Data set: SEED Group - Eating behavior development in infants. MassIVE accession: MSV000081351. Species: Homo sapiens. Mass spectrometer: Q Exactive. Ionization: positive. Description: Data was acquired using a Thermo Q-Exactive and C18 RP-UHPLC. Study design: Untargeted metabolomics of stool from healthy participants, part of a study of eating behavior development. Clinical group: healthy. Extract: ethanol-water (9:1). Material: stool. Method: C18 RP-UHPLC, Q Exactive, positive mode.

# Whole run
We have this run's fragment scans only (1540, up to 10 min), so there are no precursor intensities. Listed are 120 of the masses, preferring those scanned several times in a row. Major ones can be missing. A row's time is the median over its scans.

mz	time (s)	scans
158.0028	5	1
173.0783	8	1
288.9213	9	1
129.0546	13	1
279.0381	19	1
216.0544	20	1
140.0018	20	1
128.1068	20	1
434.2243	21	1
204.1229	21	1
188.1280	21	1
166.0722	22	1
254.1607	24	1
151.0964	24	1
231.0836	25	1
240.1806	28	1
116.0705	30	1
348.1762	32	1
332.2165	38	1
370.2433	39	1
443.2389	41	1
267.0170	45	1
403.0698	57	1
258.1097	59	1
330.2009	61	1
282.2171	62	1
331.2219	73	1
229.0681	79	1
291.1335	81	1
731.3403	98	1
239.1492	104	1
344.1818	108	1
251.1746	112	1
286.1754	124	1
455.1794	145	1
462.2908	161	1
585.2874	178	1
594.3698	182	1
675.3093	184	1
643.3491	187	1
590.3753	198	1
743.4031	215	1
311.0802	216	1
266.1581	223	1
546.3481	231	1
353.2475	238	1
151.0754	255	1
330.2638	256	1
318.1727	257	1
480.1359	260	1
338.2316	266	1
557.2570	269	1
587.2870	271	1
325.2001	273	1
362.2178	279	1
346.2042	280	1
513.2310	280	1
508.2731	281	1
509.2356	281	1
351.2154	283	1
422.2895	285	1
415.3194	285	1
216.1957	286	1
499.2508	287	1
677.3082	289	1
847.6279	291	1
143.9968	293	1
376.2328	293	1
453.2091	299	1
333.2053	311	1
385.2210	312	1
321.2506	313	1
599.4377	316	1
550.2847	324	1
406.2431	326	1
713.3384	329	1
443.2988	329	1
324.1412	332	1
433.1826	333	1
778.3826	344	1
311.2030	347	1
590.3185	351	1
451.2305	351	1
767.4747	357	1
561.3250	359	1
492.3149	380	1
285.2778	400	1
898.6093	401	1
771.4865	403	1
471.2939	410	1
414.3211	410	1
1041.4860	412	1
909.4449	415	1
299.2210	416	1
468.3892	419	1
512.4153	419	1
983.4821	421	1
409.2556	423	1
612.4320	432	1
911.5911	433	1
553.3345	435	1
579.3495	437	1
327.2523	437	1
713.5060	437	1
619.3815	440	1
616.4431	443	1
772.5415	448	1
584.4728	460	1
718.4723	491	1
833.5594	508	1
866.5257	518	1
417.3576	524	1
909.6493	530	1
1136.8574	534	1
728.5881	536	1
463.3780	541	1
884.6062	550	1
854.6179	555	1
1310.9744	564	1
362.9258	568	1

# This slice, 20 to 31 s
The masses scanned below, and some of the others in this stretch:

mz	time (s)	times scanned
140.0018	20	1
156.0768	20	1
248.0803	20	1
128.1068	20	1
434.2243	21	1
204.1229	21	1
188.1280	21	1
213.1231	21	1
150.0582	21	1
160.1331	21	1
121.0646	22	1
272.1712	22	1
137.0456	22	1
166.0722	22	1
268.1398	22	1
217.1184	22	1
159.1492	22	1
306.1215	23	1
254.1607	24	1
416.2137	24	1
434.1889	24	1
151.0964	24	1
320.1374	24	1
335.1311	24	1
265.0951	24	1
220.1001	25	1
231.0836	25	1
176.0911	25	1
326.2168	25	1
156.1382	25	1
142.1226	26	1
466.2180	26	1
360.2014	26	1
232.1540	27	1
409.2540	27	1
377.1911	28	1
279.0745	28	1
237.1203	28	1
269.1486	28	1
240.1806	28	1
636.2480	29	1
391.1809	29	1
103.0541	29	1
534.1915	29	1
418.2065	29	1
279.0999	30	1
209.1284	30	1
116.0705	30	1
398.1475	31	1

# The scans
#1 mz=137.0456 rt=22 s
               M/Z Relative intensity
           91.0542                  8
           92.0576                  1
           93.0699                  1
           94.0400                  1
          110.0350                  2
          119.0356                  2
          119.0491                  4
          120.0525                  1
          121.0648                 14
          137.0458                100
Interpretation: Ion formula C5H5N4O+; adduct and structure open.

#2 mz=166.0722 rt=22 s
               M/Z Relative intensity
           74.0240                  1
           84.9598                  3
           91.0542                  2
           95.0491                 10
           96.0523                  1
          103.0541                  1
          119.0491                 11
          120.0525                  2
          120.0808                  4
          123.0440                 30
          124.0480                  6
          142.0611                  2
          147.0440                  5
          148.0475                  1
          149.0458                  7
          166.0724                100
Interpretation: Ion formula probably C6H8N5O+.

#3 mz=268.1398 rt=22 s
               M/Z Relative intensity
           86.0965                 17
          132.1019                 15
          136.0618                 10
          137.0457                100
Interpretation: Likely formula C11H17N5O3 ([M+H]+, ion C11H18N5O3+).
Peaks: 137.0457: C5H5N4O+; 136.0618: C5H6N5+; 132.1019: C6H14NO2+; 86.0965: C5H12N+

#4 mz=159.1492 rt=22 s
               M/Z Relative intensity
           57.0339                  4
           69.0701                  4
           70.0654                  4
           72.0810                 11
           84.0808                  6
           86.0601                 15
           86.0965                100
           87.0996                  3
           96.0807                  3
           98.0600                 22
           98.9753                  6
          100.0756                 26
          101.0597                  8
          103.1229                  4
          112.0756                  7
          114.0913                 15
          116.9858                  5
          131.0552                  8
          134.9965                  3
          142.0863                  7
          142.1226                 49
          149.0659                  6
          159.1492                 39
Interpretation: Level 3: C8H18N2O | [M+H]+ | C3:0 Cadaverine or isomer | CCC(=O)NCCCCCN.
Peaks: 159.1492: C8H19N2O+ precursor; 142.1226: C8H16NO+ (loss of NH3); 114.0913: C6H12NO+ (loss of C2H7N); 103.1229: C5H15N2+ (loss of C3H4O); 100.0756: C5H10NO+ (loss of C3H9N); 96.0807: C6H10N+; 86.0965: C5H12N+ (loss of C3H7NO); 86.0601: C4H8NO+ (loss of C4H11N); 84.0808: C5H10N+ (loss of C3H9NO); 72.0810: C4H10N+ (loss of C4H9NO); 70.0654: C4H8N+ (loss of C4H11NO); 69.0701: C5H9+ (loss of C3H10N2O); 57.0339: C3H5O+

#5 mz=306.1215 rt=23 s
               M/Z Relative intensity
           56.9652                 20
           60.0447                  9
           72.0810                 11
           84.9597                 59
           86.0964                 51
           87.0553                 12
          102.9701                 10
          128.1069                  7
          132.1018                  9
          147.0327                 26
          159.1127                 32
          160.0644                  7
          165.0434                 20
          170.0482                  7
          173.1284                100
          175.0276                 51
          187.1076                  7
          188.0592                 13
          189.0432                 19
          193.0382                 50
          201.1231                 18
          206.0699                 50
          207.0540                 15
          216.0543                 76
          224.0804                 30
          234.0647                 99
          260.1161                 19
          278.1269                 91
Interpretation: Probably not a sample metabolite as such: calcium adduct ion, CaC11H24NO6+.

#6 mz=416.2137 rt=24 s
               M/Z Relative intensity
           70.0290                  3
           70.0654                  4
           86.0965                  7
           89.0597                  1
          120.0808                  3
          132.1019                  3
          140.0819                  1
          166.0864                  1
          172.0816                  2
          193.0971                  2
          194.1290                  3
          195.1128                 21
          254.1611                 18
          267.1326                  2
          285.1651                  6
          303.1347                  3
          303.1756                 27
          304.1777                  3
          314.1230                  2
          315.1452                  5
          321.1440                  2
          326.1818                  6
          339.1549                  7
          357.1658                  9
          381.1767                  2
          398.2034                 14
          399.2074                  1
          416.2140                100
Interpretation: Ion formula probably C17H30N5O7+. Another ion of the same compound would help confirm this.
Peaks: 416.2140: C17H30N5O7+ precursor; 398.2034: C17H28N5O6+ (loss of H2O); 381.1767: C17H25N4O6+ (loss of H2O + NH3); 357.1658: C16H25N2O7+ (loss of CH5N3); 339.1549: C16H23N2O6+ (loss of CH7N3O); 326.1818: C14H24N5O4+ (loss of C3H6O3); 321.1440: C16H21N2O5+; 303.1347: C16H19N2O4+; 285.1651: C10H25N2O7+; 254.1611: C11H20N5O2+; 195.1128: C10H15N2O2+; 194.1290: C10H16N3O+; 193.0971: C10H13N2O2+; 166.0864: C9H12NO2+; 140.0819: C6H10N3O+; 132.1019: C6H14NO2+; 120.0808: C8H10N+; 89.0597: C4H9O2+; 86.0965: C5H12N+; 70.0654: C4H8N+; 70.0290: C3H4NO+

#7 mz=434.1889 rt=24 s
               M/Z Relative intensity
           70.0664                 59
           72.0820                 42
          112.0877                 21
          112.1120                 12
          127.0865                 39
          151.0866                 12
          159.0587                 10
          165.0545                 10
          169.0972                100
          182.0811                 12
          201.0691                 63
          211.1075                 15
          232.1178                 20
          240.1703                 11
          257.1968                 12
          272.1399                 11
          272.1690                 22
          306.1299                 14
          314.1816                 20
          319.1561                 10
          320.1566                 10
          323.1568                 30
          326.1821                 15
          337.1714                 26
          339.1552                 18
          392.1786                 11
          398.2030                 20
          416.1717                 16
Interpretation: Mass differences fit C2H2O to 392.1786. Fragments with one fitting formula: 112.1120 C7H14N+. Formula: undetermined. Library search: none.

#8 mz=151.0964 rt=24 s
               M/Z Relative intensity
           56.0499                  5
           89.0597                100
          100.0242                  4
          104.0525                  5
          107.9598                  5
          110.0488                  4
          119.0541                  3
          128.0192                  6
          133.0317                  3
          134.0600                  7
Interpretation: Likely formula C6H14O4 ([M+H]+, ion C6H15O4+). Likely class: Organooxygen compounds. A better scan would help confirm this.
Peaks: 89.0597: C4H9O2+ (loss of C2H6O2)
Candidates for C6H14O4 [M+H]+, with the chance of each: Triethylene glycol, OCCOCCOCCO (0.28); none of these (0.72)

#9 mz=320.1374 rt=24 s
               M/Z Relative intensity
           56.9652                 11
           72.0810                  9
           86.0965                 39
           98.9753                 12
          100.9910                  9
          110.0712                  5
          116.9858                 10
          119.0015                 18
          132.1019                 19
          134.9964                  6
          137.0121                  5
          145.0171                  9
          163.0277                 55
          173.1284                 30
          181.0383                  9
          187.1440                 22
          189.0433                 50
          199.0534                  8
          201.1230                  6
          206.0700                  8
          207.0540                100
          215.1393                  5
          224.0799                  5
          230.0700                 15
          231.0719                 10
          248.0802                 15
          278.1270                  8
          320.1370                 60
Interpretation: Fragments with one fitting formula: 86.0965 C5H12N+, 72.0810 C4H10N+. Formula: undetermined. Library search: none.

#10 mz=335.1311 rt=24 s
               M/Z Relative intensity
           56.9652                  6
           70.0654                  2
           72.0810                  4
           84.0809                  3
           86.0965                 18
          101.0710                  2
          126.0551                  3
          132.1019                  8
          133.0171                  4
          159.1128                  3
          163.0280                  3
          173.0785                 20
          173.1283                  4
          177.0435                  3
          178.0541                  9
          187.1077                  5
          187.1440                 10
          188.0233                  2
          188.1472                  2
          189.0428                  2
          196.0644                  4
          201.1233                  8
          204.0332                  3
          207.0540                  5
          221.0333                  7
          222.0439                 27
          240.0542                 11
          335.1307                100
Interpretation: Mass differences fit C6H10O5 to 173.0785. Fragments with one fitting formula: 126.0551 C6H8NO2+, 101.0710 C4H9N2O+, 86.0965 C5H12N+, 84.0809 C5H10N+, 72.0810 C4H10N+, 70.0654 C4H8N+. Formula: undetermined. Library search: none.

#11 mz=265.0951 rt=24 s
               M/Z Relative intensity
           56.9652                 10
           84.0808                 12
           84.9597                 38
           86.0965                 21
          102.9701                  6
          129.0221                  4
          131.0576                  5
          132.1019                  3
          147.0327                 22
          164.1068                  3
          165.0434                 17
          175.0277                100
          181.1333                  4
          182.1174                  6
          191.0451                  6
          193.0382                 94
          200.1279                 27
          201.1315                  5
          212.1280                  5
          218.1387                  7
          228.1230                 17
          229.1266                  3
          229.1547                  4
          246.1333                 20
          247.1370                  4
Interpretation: Fragments with one fitting formula: 86.0965 C5H12N+, 84.0808 C5H10N+. Formula: undetermined. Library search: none.

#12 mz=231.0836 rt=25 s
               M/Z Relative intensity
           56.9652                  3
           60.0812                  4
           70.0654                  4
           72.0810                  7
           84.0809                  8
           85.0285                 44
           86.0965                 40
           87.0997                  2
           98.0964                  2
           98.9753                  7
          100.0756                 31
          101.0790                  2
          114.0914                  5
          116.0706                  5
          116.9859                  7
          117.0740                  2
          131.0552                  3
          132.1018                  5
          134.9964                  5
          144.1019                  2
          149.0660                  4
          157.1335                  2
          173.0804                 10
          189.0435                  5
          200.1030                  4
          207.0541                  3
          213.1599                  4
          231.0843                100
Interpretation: Fragments with one fitting formula: 84.0809 C5H10N+, 72.0810 C4H10N+, 70.0654 C4H8N+. Formula: undetermined. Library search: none.

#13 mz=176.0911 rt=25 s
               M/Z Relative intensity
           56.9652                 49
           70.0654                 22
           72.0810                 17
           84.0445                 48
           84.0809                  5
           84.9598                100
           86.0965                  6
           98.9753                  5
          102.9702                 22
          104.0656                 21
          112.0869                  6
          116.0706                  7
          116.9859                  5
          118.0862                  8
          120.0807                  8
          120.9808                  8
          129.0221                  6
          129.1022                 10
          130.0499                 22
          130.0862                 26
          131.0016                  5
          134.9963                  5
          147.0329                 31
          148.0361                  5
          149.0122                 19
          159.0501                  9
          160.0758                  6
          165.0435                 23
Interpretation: Likely formula C7H13NO4 ([M+H]+, ion C7H14NO4+). Some main peaks are unassigned, so the spectrum may be mixed.

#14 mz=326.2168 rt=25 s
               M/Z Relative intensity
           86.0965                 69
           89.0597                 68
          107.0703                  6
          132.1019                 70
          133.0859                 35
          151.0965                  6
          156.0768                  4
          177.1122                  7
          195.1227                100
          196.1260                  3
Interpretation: Ion formula probably C14H32NO7+. Another ion of the same compound would help confirm this.
Peaks: 195.1227: C8H19O5+; 177.1122: C8H17O4+; 151.0965: C6H15O4+; 132.1019: C6H14NO2+; 107.0703: C4H11O3+; 89.0597: C4H9O2+; 86.0965: C5H12N+

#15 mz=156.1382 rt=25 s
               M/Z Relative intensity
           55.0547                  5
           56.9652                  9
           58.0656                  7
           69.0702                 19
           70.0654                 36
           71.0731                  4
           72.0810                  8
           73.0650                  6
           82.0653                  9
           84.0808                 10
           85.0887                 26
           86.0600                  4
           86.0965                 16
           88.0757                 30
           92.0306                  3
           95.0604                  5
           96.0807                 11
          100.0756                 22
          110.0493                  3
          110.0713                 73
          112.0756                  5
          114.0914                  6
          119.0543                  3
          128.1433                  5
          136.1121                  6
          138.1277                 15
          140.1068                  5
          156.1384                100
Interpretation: Likely formula C9H17NO ([M+H]+, ion C9H18NO+).
Peaks: 156.1384: C9H18NO+ precursor; 140.1068: C8H14NO+ (loss of CH4); 138.1277: C9H16N+ (loss of H2O); 128.1433: C8H18N+ (loss of CO); 114.0914: C6H12NO+ (loss of C3H6); 100.0756: C5H10NO+ (loss of C4H8); 96.0807: C6H10N+ (loss of C3H8O); 88.0757: C4H10NO+ (loss of C5H8); 86.0965: C5H12N+ (loss of C4H6O); 86.0600: C4H8NO+ (loss of C5H10); 84.0808: C5H10N+ (loss of C4H8O); 82.0653: C5H8N+ (loss of C4H10O); 73.0650: C4H9O+ (loss of C5H9N); 72.0810: C4H10N+ (loss of C5H8O); 70.0654: C4H8N+ (loss of C5H10O); 69.0702: C5H9+ (loss of C4H9NO); 58.0656: C3H8N+ (loss of C6H10O); 55.0547: C4H7+

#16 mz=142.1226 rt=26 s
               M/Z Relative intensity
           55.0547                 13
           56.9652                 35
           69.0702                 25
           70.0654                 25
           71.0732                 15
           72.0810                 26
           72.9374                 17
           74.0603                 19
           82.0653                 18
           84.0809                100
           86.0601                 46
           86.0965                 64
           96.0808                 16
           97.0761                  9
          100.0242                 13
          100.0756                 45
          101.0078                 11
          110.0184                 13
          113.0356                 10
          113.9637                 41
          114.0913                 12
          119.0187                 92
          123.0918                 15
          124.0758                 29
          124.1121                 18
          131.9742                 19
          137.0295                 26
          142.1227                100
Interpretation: Appears at about the same time as scan 4, and the two masses fit one molecule, C8H18N2O, as [M+H]+ there and [M+H-NH3]+ here. That would make the ion C8H16NO+.
Peaks: 142.1227: C8H16NO+ precursor; 124.1121: C8H14N+ (loss of H2O); 114.0913: C6H12NO+ (loss of C2H4); 100.0756: C5H10NO+ (loss of C3H6); 96.0808: C6H10N+ (loss of C2H6O); 86.0965: C5H12N+ (loss of C3H4O); 86.0601: C4H8NO+ (loss of C4H8); 84.0809: C5H10N+ (loss of C3H6O); 82.0653: C5H8N+ (loss of C3H8O); 74.0603: C3H8NO+ (loss of C5H8); 72.0810: C4H10N+ (loss of C4H6O); 70.0654: C4H8N+ (loss of C4H8O); 69.0702: C5H9+ (loss of C3H7NO); 55.0547: C4H7+ (loss of C4H9NO)

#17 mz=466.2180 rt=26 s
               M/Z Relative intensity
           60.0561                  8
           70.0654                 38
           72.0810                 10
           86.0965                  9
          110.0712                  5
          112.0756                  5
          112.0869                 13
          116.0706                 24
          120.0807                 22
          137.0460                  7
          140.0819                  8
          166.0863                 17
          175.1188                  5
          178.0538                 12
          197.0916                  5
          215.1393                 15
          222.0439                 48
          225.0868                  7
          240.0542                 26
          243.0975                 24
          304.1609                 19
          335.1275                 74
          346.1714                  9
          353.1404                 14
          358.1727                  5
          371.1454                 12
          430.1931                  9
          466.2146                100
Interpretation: Fragments with one fitting formula: 120.0807 C8H10N+, 116.0706 C5H10NO2+, 86.0965 C5H12N+, 72.0810 C4H10N+, 70.0654 C4H8N+. Formula: undetermined. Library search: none.

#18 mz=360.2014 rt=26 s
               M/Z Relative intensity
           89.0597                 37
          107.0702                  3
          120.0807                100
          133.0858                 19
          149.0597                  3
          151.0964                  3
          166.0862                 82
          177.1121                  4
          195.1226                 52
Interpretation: Tentative formulas, best first: C17H30NO7+ 0.84. Under C17H30NO7+: assigned ions: 195.1226 C8H19O5+, 166.0862 C9H12NO2+, 89.0597 C4H9O2+. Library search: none.

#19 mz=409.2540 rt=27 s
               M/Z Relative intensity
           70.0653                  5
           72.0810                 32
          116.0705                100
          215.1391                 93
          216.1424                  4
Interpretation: Fragments with one fitting formula: 116.0705 C5H10NO2+, 72.0810 C4H10N+. Tentative formulas, best first: C18H37N2O8+ 0.49. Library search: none.

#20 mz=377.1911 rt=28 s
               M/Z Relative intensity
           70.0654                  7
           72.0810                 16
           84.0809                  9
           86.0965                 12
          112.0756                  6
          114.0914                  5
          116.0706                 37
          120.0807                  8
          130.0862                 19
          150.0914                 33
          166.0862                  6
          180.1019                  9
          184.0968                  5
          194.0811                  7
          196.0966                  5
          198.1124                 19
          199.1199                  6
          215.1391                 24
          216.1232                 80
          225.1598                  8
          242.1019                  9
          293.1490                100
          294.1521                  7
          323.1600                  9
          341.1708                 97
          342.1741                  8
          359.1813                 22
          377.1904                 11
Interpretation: Likely formula C16H28N2O8 ([M+H]+, ion C16H29N2O8+).
Peaks: 377.1904: C16H29N2O8+ precursor; 359.1813: C16H27N2O7+ (loss of H2O); 341.1708: C16H25N2O6+ (loss of 2 H2O); 323.1600: C16H23N2O5+ (loss of 3 H2O); 293.1490: C15H21N2O4+; 242.1019: C11H16NO5+; 225.1598: C12H21N2O2+; 216.1232: C10H18NO4+; 215.1391: C10H19N2O3+; 198.1124: C10H16NO3+; 196.0966: C10H14NO3+; 194.0811: C10H12NO3+; 184.0968: C9H14NO3+; 180.1019: C10H14NO2+; 166.0862: C9H12NO2+; 150.0914: C9H12NO+; 130.0862: C6H12NO2+; 120.0807: C8H10N+; 116.0706: C5H10NO2+; 114.0914: C6H12NO+; 112.0756: C6H10NO+; 86.0965: C5H12N+; 84.0809: C5H10N+; 72.0810: C4H10N+; 70.0654: C4H8N+
Candidates for C16H28N2O8 [M+H]+, with the chance of each: CC(C)C(NCC(=O)C(O)C(O)C(O)CO)C(=O)N1CCCC1C(=O)O (in silico) (0.09); CC(C)C(NCC1(O)OC(CO)C(O)C1O)C(=O)N1CCCC1C(=O)O (in silico) (0.05); none of these (0.86)

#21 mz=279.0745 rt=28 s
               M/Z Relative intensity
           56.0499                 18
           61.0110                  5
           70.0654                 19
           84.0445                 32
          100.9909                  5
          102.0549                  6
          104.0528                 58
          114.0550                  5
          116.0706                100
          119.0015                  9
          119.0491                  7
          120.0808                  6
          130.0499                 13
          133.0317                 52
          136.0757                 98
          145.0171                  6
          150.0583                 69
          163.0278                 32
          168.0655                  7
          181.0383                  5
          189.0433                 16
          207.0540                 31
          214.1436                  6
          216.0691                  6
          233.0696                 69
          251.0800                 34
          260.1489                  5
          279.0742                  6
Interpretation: Mass differences fit CO to 251.0800, CH2O2 to 233.0696. Fragments with one fitting formula: 130.0499 C5H8NO3+, 120.0808 C8H10N+, 116.0706 C5H10NO2+, 102.0549 C4H8NO2+, 84.0445 C4H6NO+, 70.0654 C4H8N+, 56.0499 C3H6N+. Formula: undetermined. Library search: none.

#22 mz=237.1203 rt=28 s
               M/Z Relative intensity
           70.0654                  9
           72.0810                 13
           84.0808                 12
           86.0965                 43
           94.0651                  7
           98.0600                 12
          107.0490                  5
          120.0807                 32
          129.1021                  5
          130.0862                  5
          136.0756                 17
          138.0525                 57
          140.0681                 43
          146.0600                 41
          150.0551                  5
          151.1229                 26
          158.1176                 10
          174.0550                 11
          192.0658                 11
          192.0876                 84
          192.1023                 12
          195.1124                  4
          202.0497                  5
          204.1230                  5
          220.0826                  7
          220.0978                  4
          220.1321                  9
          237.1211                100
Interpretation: Ion formula probably C10H18N2NaO3+. This spectrum alone may not be enough to confirm it.
Peaks: 237.1211: C10H18N2NaO3+ precursor; 195.1124: C10H15N2O2+; 158.1176: C8H16NO2+ (loss of C2H2NNaO); 151.1229: C9H15N2+ (loss of CH3NaO3); 150.0551: C8H8NO2+; 146.0600: C9H8NO+; 140.0681: C5H11NNaO2+ (loss of C5H7NO); 138.0525: C5H9NNaO2+ (loss of C5H9NO); 136.0756: C8H10NO+; 130.0862: C6H12NO2+; 129.1021: C6H13N2O+; 120.0807: C8H10N+; 107.0490: C7H7O+; 98.0600: C5H8NO+; 94.0651: C6H8N+; 86.0965: C5H12N+; 84.0808: C5H10N+; 72.0810: C4H10N+; 70.0654: C4H8N+
Candidates for C10H18N2O3 [M+Na]+, with the chance of each: H-Pro-Val-OH, CC(C)C(NC(=O)C1CCCN1)C(=O)O (0.06); Valylproline, CC(C)C(N)C(=O)N1CCCC1C(=O)O (0.06); none of these (0.88)

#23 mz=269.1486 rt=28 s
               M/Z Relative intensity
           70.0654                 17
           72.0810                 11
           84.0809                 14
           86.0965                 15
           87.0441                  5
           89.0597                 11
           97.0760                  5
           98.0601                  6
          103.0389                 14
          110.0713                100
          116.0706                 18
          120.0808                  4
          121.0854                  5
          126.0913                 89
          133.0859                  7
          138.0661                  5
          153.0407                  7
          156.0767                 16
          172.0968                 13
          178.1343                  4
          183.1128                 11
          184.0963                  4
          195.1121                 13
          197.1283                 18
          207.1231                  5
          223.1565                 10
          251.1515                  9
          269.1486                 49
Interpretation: Fragments with one fitting formula: 116.0706 C5H10NO2+, 103.0389 C4H7O3+, 89.0597 C4H9O2+, 86.0965 C5H12N+, 84.0809 C5H10N+, 72.0810 C4H10N+, 70.0654 C4H8N+. Formula: undetermined. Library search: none.

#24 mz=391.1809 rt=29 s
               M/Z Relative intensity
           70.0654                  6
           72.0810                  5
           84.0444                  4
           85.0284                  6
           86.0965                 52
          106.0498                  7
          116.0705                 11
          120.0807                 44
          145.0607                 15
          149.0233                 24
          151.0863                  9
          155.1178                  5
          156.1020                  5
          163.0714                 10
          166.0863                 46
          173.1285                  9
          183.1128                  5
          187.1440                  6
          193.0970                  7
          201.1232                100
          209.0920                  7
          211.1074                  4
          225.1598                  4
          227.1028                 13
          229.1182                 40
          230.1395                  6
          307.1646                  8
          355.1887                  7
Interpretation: Ion formula probably C15H27N4O8+. A better scan would help confirm this.
Peaks: 230.1395: C11H20NO4+; 229.1182: C10H17N2O4+; 227.1028: C10H15N2O4+; 225.1598: C12H21N2O2+; 211.1074: C10H15N2O3+; 209.0920: C10H13N2O3+; 201.1232: C9H17N2O3+; 193.0970: C10H13N2O2+; 187.1440: C9H19N2O2+; 183.1128: C9H15N2O2+; 173.1285: C8H17N2O2+; 166.0863: C9H12NO2+; 163.0714: C5H11N2O4+; 156.1020: C8H14NO2+; 155.1178: C8H15N2O+; 151.0863: C8H11N2O+; 149.0233: C8H5O3+; 145.0607: C5H9N2O3+; 120.0807: C8H10N+; 116.0705: C5H10NO2+; 106.0498: C3H8NO3+; 86.0965: C5H12N+; 85.0284: C4H5O2+; 84.0444: C4H6NO+; 72.0810: C4H10N+; 70.0654: C4H8N+

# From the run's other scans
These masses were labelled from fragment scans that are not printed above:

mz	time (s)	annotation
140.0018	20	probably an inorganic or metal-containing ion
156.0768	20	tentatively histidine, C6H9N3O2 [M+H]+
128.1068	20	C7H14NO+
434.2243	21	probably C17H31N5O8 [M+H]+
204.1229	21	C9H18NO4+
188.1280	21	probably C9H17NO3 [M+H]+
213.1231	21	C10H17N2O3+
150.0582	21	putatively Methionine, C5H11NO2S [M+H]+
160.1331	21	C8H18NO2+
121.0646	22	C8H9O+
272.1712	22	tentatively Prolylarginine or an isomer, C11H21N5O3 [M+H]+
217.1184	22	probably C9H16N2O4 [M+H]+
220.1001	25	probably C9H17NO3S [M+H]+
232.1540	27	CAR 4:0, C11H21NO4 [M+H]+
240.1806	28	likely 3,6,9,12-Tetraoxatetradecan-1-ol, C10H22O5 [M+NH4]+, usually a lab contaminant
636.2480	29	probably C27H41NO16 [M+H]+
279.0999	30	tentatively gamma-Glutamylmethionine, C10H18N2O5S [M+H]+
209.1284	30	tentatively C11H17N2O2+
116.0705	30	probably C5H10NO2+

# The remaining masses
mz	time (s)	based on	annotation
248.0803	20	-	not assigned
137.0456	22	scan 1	probably C5H5N4O+
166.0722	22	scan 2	tentatively C6H8N5O+
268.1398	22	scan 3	probably C11H17N5O3 [M+H]+
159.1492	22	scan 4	tentatively C3:0 Cadaverine or an isomer, C8H18N2O [M+H]+
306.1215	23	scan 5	probably a calcium adduct ion
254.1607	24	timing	probably [M+H-H2O]+ of the molecule that gives 272.1712 (tentatively Prolylarginine or an isomer)
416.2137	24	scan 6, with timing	probably [M+H-H2O]+ of the molecule that gives 434.2243 (C17H31N5O8)
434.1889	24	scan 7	not assigned
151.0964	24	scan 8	probably C6H14O4 [M+H]+
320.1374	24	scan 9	not assigned
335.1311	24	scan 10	not assigned
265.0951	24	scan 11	not assigned
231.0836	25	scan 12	not assigned
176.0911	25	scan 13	probably C7H13NO4 [M+H]+ (the spectrum may be mixed)
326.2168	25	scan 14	tentatively C14H32NO7+
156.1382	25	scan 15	probably C9H17NO [M+H]+
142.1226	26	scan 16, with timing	probably [M+H-NH3]+ of the molecule that gives 159.1492 (tentatively C3:0 Cadaverine or an isomer)
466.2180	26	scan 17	not assigned
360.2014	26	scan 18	not assigned
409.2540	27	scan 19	not assigned
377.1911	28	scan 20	probably C16H28N2O8 [M+H]+
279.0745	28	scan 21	not assigned
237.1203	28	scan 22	tentatively C10H18N2NaO3+
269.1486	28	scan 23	not assigned
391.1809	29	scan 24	tentatively C15H27N4O8+
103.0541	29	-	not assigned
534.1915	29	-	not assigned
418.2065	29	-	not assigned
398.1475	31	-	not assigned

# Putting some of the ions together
- At 21 s, 2 masses probably come from one molecule, C17H31N5O8: 434.2243 [M+H]+ and 416.2137 [M+H-H2O]+.
- At 22 s, 2 masses probably come from one molecule, tentatively Prolylarginine or an isomer (C11H21N5O3): 272.1712 [M+H]+ and 254.1607 [M+H-H2O]+.
- At 22 s, 2 masses probably come from one molecule, tentatively C3:0 Cadaverine or an isomer (C8H18N2O): 159.1492 [M+H]+ and 142.1226 [M+H-NH3]+.